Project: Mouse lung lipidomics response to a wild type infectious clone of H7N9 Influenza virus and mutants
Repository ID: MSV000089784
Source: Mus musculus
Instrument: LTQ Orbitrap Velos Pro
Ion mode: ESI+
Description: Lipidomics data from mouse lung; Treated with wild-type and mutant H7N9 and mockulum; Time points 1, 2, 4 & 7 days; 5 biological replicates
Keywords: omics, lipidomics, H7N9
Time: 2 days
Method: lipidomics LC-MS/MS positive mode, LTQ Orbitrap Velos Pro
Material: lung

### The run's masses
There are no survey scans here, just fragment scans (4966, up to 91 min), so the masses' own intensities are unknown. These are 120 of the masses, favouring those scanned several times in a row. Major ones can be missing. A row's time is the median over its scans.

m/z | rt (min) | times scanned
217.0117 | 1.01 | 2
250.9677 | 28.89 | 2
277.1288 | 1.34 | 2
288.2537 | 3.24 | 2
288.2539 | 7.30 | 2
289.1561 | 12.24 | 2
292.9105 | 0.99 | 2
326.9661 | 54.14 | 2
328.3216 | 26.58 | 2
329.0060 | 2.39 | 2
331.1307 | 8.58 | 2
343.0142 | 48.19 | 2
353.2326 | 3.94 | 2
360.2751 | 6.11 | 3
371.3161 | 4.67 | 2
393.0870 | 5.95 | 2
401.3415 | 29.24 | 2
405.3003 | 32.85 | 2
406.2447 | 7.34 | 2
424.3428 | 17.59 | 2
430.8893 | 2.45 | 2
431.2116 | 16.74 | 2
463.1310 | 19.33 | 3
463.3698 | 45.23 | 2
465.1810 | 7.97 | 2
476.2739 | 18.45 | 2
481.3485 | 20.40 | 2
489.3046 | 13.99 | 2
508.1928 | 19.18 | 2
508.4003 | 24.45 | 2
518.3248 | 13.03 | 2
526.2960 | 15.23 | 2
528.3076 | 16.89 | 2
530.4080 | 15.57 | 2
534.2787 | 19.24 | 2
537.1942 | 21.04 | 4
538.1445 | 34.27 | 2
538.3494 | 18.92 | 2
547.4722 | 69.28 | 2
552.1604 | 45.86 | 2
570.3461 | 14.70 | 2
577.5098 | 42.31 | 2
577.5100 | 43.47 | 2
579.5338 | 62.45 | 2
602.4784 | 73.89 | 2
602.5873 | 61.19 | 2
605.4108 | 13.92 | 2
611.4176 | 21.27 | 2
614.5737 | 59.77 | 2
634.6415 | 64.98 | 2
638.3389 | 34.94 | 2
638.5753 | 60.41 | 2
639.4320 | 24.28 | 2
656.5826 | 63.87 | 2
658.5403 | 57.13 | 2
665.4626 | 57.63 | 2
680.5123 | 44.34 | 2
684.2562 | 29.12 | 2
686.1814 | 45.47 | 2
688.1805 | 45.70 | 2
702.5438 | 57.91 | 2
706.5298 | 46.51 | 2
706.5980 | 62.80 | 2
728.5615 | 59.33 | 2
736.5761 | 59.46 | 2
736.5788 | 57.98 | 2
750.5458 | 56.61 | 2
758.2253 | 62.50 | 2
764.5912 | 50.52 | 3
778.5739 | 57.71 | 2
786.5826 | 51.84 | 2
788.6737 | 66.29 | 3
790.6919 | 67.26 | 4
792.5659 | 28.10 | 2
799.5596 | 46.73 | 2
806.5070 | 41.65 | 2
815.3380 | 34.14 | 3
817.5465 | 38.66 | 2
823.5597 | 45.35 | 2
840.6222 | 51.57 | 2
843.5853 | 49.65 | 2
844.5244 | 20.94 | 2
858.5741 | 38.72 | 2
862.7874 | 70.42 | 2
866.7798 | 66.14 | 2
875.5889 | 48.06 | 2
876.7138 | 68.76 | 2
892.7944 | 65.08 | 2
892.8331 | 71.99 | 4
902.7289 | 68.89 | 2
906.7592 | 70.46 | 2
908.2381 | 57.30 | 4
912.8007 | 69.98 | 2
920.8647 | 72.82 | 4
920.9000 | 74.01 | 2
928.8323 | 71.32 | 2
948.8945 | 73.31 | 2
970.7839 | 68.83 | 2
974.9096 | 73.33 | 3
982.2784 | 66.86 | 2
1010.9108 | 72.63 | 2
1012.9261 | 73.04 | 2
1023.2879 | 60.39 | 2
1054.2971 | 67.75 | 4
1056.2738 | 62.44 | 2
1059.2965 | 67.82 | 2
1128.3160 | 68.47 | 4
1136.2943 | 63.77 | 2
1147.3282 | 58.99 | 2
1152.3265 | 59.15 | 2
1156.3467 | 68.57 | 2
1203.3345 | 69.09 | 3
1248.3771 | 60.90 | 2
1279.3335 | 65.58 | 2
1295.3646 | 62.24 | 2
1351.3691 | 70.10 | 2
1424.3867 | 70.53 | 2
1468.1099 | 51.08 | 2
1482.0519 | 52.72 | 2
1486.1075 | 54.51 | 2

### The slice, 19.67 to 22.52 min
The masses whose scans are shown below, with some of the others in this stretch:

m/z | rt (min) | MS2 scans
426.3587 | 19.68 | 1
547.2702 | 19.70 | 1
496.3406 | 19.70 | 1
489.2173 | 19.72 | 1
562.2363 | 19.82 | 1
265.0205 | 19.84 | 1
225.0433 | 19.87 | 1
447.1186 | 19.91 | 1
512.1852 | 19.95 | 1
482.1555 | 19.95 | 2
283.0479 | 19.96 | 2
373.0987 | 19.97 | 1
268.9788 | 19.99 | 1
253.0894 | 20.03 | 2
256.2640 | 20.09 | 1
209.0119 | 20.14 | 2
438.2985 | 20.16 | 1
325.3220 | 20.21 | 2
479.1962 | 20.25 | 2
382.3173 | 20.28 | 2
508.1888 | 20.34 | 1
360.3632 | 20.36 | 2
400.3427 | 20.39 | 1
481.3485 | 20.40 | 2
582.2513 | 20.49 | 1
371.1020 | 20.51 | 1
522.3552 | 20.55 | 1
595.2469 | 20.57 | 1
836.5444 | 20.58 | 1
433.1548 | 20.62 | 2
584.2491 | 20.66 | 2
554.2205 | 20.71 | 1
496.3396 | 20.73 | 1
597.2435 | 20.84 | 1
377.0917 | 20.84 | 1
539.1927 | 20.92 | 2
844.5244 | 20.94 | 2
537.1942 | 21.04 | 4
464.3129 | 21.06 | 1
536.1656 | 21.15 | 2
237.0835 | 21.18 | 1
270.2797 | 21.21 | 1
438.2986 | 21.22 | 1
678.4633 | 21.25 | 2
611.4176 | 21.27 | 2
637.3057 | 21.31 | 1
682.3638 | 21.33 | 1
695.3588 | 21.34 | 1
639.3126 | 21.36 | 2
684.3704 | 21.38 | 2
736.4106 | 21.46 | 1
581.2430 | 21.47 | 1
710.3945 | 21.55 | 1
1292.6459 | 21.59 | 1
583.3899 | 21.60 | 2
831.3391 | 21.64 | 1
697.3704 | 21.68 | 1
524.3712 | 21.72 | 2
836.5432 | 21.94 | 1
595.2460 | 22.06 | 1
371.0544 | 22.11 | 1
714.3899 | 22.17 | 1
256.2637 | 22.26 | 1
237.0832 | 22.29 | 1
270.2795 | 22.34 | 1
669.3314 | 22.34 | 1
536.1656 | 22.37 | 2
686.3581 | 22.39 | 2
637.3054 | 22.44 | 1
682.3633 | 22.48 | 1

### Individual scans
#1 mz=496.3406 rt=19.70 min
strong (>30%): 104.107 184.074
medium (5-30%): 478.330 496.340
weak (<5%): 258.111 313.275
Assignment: [M+H]+ of LPC 16:0, C24H50NO7P (rule-based lipid annotation). The spectrum gives chain length, not branching or attachment site.
Peak assignments: 104.107 C5H14NO+; 184.074 C5H15NO4P+; 478.330 C24H49NO6P+; 496.340 C24H51NO7P+ precursor

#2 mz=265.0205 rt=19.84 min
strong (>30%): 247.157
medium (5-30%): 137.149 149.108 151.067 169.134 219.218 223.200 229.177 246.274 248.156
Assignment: No confident match or formula.

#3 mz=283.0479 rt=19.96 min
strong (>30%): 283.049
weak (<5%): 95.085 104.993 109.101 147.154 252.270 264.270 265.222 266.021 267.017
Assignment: Neutral losses: NH3 to 266.021. Fragments with one fitting formula: 95.085 C7H11+.

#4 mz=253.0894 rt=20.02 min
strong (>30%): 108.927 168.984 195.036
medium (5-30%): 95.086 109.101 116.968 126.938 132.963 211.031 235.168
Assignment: Fragments with one fitting formula: 109.101 C8H13+, 95.086 C7H11+.

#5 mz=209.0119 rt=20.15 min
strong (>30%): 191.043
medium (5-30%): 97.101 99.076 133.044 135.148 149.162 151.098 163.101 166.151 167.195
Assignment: No annotation.

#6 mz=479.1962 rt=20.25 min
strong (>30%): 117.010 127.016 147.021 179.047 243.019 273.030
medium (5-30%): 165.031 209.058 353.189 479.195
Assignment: Ion C21H37O8P2+, likely [M+H]+ of C21H36O8P2; structure open.
Chance of each structure for C21H36O8P2 [M+H]+: COP(=O)(OC)OCC1(CO)COP(Oc2ccc(C(C)(C)C)cc2C(C)(C)C)OC1 (in silico), p=0.13; other, p=0.87
Peak assignments: 127.016 C2H8O4P+; 147.021 C5H8O3P+; 165.031 C5H10O4P+; 179.047 C6H12O4P+; 209.058 C7H14O5P+; 243.019 C6H13O6P2+; 273.030 C7H15O7P2+; 353.189 C19H30O4P+; 479.195 C21H37O8P2+ precursor

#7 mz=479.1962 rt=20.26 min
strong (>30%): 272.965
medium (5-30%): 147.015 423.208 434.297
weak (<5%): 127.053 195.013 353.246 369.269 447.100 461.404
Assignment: Tentative composition C21H37O8P2+. A better scan would help confirm this. Much of the strong signal is not assigned to this ion.

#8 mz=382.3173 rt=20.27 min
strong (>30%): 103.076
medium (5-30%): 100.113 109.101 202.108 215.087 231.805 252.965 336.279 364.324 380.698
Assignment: Fragments with one fitting formula: 109.101 C8H13+, 103.076 C5H11O2+, 100.113 C6H14N+.

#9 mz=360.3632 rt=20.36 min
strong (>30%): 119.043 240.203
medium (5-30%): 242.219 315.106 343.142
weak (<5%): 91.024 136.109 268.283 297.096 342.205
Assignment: Ion formula C25H46N+; adduct and structure open. A better scan would help confirm this. Much of the strong signal is not assigned to this ion.

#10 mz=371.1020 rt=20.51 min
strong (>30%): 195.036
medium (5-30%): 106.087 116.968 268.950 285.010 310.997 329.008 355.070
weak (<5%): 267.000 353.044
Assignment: Likely siloxane background ion. A better scan would help confirm this.

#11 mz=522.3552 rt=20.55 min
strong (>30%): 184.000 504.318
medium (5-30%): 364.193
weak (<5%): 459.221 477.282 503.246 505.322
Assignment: Ion formula C26H53NO7P+; adduct and structure open. A better scan would help confirm this.

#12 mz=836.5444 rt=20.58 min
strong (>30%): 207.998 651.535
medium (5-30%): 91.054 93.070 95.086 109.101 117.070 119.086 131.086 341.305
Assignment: PS 40:6, C46H78NO10P, [M+H]+; phosphatidylserine by its class-specific fragments.
Peak assignments: 91.054 C7H7+; 93.070 C7H9+; 95.086 C7H11+; 109.101 C8H13+; 117.070 C9H9+; 119.086 C9H11+; 131.086 C10H11+; 341.305 C21H41O3+

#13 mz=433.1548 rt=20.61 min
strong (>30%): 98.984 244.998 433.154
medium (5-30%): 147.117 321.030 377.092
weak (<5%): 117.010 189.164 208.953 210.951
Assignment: Neutral losses: C4H8 to 377.092. Fragments with one fitting formula: 147.117 C11H15+.

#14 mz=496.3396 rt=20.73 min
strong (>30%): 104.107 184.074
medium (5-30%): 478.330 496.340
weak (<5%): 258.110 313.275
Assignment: Level 3: LPC 16:0 | C24H50NO7P | [M+H]+. The spectrum gives chain length, not branching or attachment site.
Peak assignments: 104.107 C5H14NO+; 184.074 C5H15NO4P+; 478.330 C24H49NO6P+; 496.340 C24H51NO7P+ precursor

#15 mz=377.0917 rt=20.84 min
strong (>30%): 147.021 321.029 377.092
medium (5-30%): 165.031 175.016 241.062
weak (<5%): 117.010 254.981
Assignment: Likely calcium adduct ion: CaC17H21O7+.

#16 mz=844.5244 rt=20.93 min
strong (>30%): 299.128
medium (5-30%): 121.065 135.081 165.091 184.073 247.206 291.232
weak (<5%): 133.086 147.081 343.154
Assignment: Fragments with one fitting formula: 135.081 C9H11O+, 121.065 C8H9O+.

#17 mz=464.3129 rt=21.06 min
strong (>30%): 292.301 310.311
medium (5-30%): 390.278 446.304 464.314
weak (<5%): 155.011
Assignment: Lipid LPE O-18:2 (C23H46NO6P, [M+H]+); chains and positions are not fixed.
Peak assignments: 292.301 C20H38N+; 310.311 C20H40NO+; 390.278 C20H41NO4P+; 446.304 C23H45NO5P+; 464.314 C23H47NO6P+ precursor

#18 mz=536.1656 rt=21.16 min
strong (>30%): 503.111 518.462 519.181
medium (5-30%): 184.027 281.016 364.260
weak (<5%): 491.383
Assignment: Likely siloxane background ion. A better scan would help confirm this.

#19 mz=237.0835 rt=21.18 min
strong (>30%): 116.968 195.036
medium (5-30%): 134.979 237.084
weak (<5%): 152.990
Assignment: Likely inorganic or metal-containing ion.

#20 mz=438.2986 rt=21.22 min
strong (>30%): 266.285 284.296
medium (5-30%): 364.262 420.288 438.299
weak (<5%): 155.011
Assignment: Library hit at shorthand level: LPE O-16:1 | C21H44NO6P | [M+H]+.
Peak assignments: 155.011 C3H8O5P+; 266.285 C18H36N+; 284.296 C18H38NO+; 364.262 C18H39NO4P+; 420.288 C21H43NO5P+; 438.299 C21H45NO6P+ precursor

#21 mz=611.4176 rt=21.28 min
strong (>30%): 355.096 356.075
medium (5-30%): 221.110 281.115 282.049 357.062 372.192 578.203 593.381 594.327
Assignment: Likely siloxane background ion. A better scan would help confirm this.

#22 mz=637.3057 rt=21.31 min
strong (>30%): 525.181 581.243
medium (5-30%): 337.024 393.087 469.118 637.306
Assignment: Tentatively CC(C)(C)c1ccc(OP2(=O)OCC3(CO2)COP(=O)(Oc2ccc(C(C)(C)C)cc2C(C)(C)C)OC3)c(C(C)(C)C)c1 (C33H50O8P2, [M+H]+). A better scan would help confirm this.
Chance of each structure for C33H50O8P2 [M+H]+: CC(C)(C)c1ccc(OP2(=O)OCC3(CO2)COP(=O)(Oc2ccc(C(C)(C)C)cc2C(C)(C)C)OC3)c(C(C)(C)C)c1, p=0.60; other, p=0.40
Peak assignments: 337.024 C11H15O8P2+; 393.087 C15H23O8P2+; 469.118 C21H27O8P2+; 525.181 C25H35O8P2+; 581.243 C29H43O8P2+; 637.306 C33H51O8P2+ precursor

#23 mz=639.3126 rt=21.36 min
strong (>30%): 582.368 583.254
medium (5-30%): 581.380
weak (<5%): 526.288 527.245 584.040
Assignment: Tentative composition C33H51O8P2+. What was isolated is the M+2 isotope of that ion.

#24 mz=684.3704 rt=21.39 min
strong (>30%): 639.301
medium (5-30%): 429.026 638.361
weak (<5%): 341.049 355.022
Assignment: Likely siloxane background ion. A better scan would help confirm this.

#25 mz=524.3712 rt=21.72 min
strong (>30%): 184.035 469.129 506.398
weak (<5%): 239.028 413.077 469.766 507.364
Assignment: Ion formula C26H55NO7P+; adduct and structure open. A better scan would help confirm this. Much of the strong signal is not assigned to this ion.

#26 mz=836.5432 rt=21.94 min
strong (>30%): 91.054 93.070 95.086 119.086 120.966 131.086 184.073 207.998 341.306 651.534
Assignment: phosphatidylserine; PS 40:6; C46H78NO10P; [M+H]+.
Peak assignments: 91.054 C7H7+; 93.070 C7H9+; 95.086 C7H11+; 119.086 C9H11+; 131.086 C10H11+; 341.306 C21H41O3+

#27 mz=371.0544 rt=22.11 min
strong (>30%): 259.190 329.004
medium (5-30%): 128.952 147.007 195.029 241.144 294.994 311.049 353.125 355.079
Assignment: Likely metal adduct ion. A better scan would help confirm this.

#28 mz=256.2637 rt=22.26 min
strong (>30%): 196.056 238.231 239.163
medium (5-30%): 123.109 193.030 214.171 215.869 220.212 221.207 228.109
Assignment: Tentative composition C16H34NO+.

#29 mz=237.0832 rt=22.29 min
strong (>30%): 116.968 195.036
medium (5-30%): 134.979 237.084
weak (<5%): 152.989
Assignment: Likely inorganic or metal-containing ion.

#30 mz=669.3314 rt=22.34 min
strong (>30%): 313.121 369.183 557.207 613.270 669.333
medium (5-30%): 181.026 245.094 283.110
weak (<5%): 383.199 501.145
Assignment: Neutral losses: C4H8 to 613.270. Ranked ion formulas (unconfirmed): C41H46N2NaO5+ 0.16.

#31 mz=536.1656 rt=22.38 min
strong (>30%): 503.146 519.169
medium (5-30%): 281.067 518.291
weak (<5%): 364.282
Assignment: Likely siloxane background ion. A better scan would help confirm this.

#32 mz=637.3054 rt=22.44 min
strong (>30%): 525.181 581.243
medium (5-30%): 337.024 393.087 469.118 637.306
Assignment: Neutral losses: C4H8 to 581.243. Ranked ion formulas (unconfirmed): C27H50NaO15+ 0.43.

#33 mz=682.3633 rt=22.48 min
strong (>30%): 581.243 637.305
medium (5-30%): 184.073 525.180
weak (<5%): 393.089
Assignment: Neutral losses: C2H7N to 637.305. Ranked ion formulas (unconfirmed): C31H56NO15+ 0.45; C44H48N3O4+ 0.10; C35H56NO10S+ 0.09.

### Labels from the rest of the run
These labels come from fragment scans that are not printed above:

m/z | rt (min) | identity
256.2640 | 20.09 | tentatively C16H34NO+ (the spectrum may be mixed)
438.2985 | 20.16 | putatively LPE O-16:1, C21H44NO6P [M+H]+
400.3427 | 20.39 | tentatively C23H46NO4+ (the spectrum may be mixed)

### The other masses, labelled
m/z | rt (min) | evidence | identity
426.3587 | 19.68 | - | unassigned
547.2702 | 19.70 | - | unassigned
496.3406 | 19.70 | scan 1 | LPC 16:0, C24H50NO7P [M+H]+
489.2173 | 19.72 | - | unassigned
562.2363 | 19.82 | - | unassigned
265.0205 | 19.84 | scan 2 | unassigned
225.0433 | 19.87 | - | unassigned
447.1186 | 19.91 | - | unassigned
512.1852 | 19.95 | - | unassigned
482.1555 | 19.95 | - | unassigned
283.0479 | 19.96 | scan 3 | unassigned
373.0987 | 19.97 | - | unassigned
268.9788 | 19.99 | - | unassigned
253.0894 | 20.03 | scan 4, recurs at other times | unassigned (perhaps background, or a peak's tail)
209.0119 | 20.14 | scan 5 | unassigned
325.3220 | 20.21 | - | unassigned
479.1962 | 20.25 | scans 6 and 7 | probably C21H36O8P2 [M+H]+
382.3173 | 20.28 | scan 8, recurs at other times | unassigned (perhaps background, or a peak's tail)
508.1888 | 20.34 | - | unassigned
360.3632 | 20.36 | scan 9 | probably C25H46N+ (the spectrum may be mixed)
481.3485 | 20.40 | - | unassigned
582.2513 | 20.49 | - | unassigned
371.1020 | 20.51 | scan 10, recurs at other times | probably a siloxane background ion (perhaps background, or a peak's tail)
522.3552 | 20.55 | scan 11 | probably C26H53NO7P+
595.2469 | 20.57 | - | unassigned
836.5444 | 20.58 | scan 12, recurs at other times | PS 40:6, C46H78NO10P [M+H]+ (perhaps background, or a peak's tail)
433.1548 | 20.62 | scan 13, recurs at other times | unassigned (perhaps background, or a peak's tail)
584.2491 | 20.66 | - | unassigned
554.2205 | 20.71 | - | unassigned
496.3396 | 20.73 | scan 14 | LPC 16:0, C24H50NO7P [M+H]+
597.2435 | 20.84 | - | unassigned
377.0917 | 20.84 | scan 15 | probably a calcium adduct ion
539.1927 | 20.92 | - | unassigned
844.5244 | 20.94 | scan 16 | unassigned
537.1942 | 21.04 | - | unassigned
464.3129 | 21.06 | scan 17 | LPE O-18:2, C23H46NO6P [M+H]+
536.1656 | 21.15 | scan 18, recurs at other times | probably a siloxane background ion (perhaps background, or a peak's tail)
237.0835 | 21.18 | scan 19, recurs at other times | probably an inorganic or metal-containing ion (perhaps background, or a peak's tail)
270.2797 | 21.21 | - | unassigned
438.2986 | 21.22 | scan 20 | putatively LPE O-16:1, C21H44NO6P [M+H]+
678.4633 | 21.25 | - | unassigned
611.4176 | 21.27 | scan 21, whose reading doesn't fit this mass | unassigned
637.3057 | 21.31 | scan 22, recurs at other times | tentatively CC(C)(C)c1ccc(OP2(=O)OCC3(CO2)COP(=O)(Oc2ccc(C(C)(C)C)cc2C(C)(C)C)OC3)c(C(C)(C)C)c1, C33H50O8P2 [M+H]+, usually a lab contaminant (perhaps background, or a peak's tail)
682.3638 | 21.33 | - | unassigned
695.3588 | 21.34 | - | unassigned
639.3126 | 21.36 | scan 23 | perhaps an isotope peak of C33H51O8P2+
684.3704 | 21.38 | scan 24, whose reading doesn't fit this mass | unassigned
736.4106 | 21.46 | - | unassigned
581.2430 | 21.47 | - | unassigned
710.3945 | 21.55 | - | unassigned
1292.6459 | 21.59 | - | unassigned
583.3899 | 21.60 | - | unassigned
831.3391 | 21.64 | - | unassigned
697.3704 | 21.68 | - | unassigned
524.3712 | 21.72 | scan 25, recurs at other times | probably C26H55NO7P+ (the spectrum may be mixed) (perhaps background, or a peak's tail)
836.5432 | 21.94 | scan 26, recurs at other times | PS 40:6, C46H78NO10P [M+H]+ (perhaps background, or a peak's tail)
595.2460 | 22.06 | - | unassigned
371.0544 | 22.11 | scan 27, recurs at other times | probably a metal adduct ion (perhaps background, or a peak's tail)
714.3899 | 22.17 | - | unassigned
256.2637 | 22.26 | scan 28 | tentatively C16H34NO+
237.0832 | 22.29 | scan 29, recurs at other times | probably an inorganic or metal-containing ion (perhaps background, or a peak's tail)
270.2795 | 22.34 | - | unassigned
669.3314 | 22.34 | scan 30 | unassigned
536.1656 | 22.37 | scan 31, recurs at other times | probably a siloxane background ion (perhaps background, or a peak's tail)
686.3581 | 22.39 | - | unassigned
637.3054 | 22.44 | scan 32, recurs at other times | unassigned (perhaps background, or a peak's tail)
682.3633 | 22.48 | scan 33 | unassigned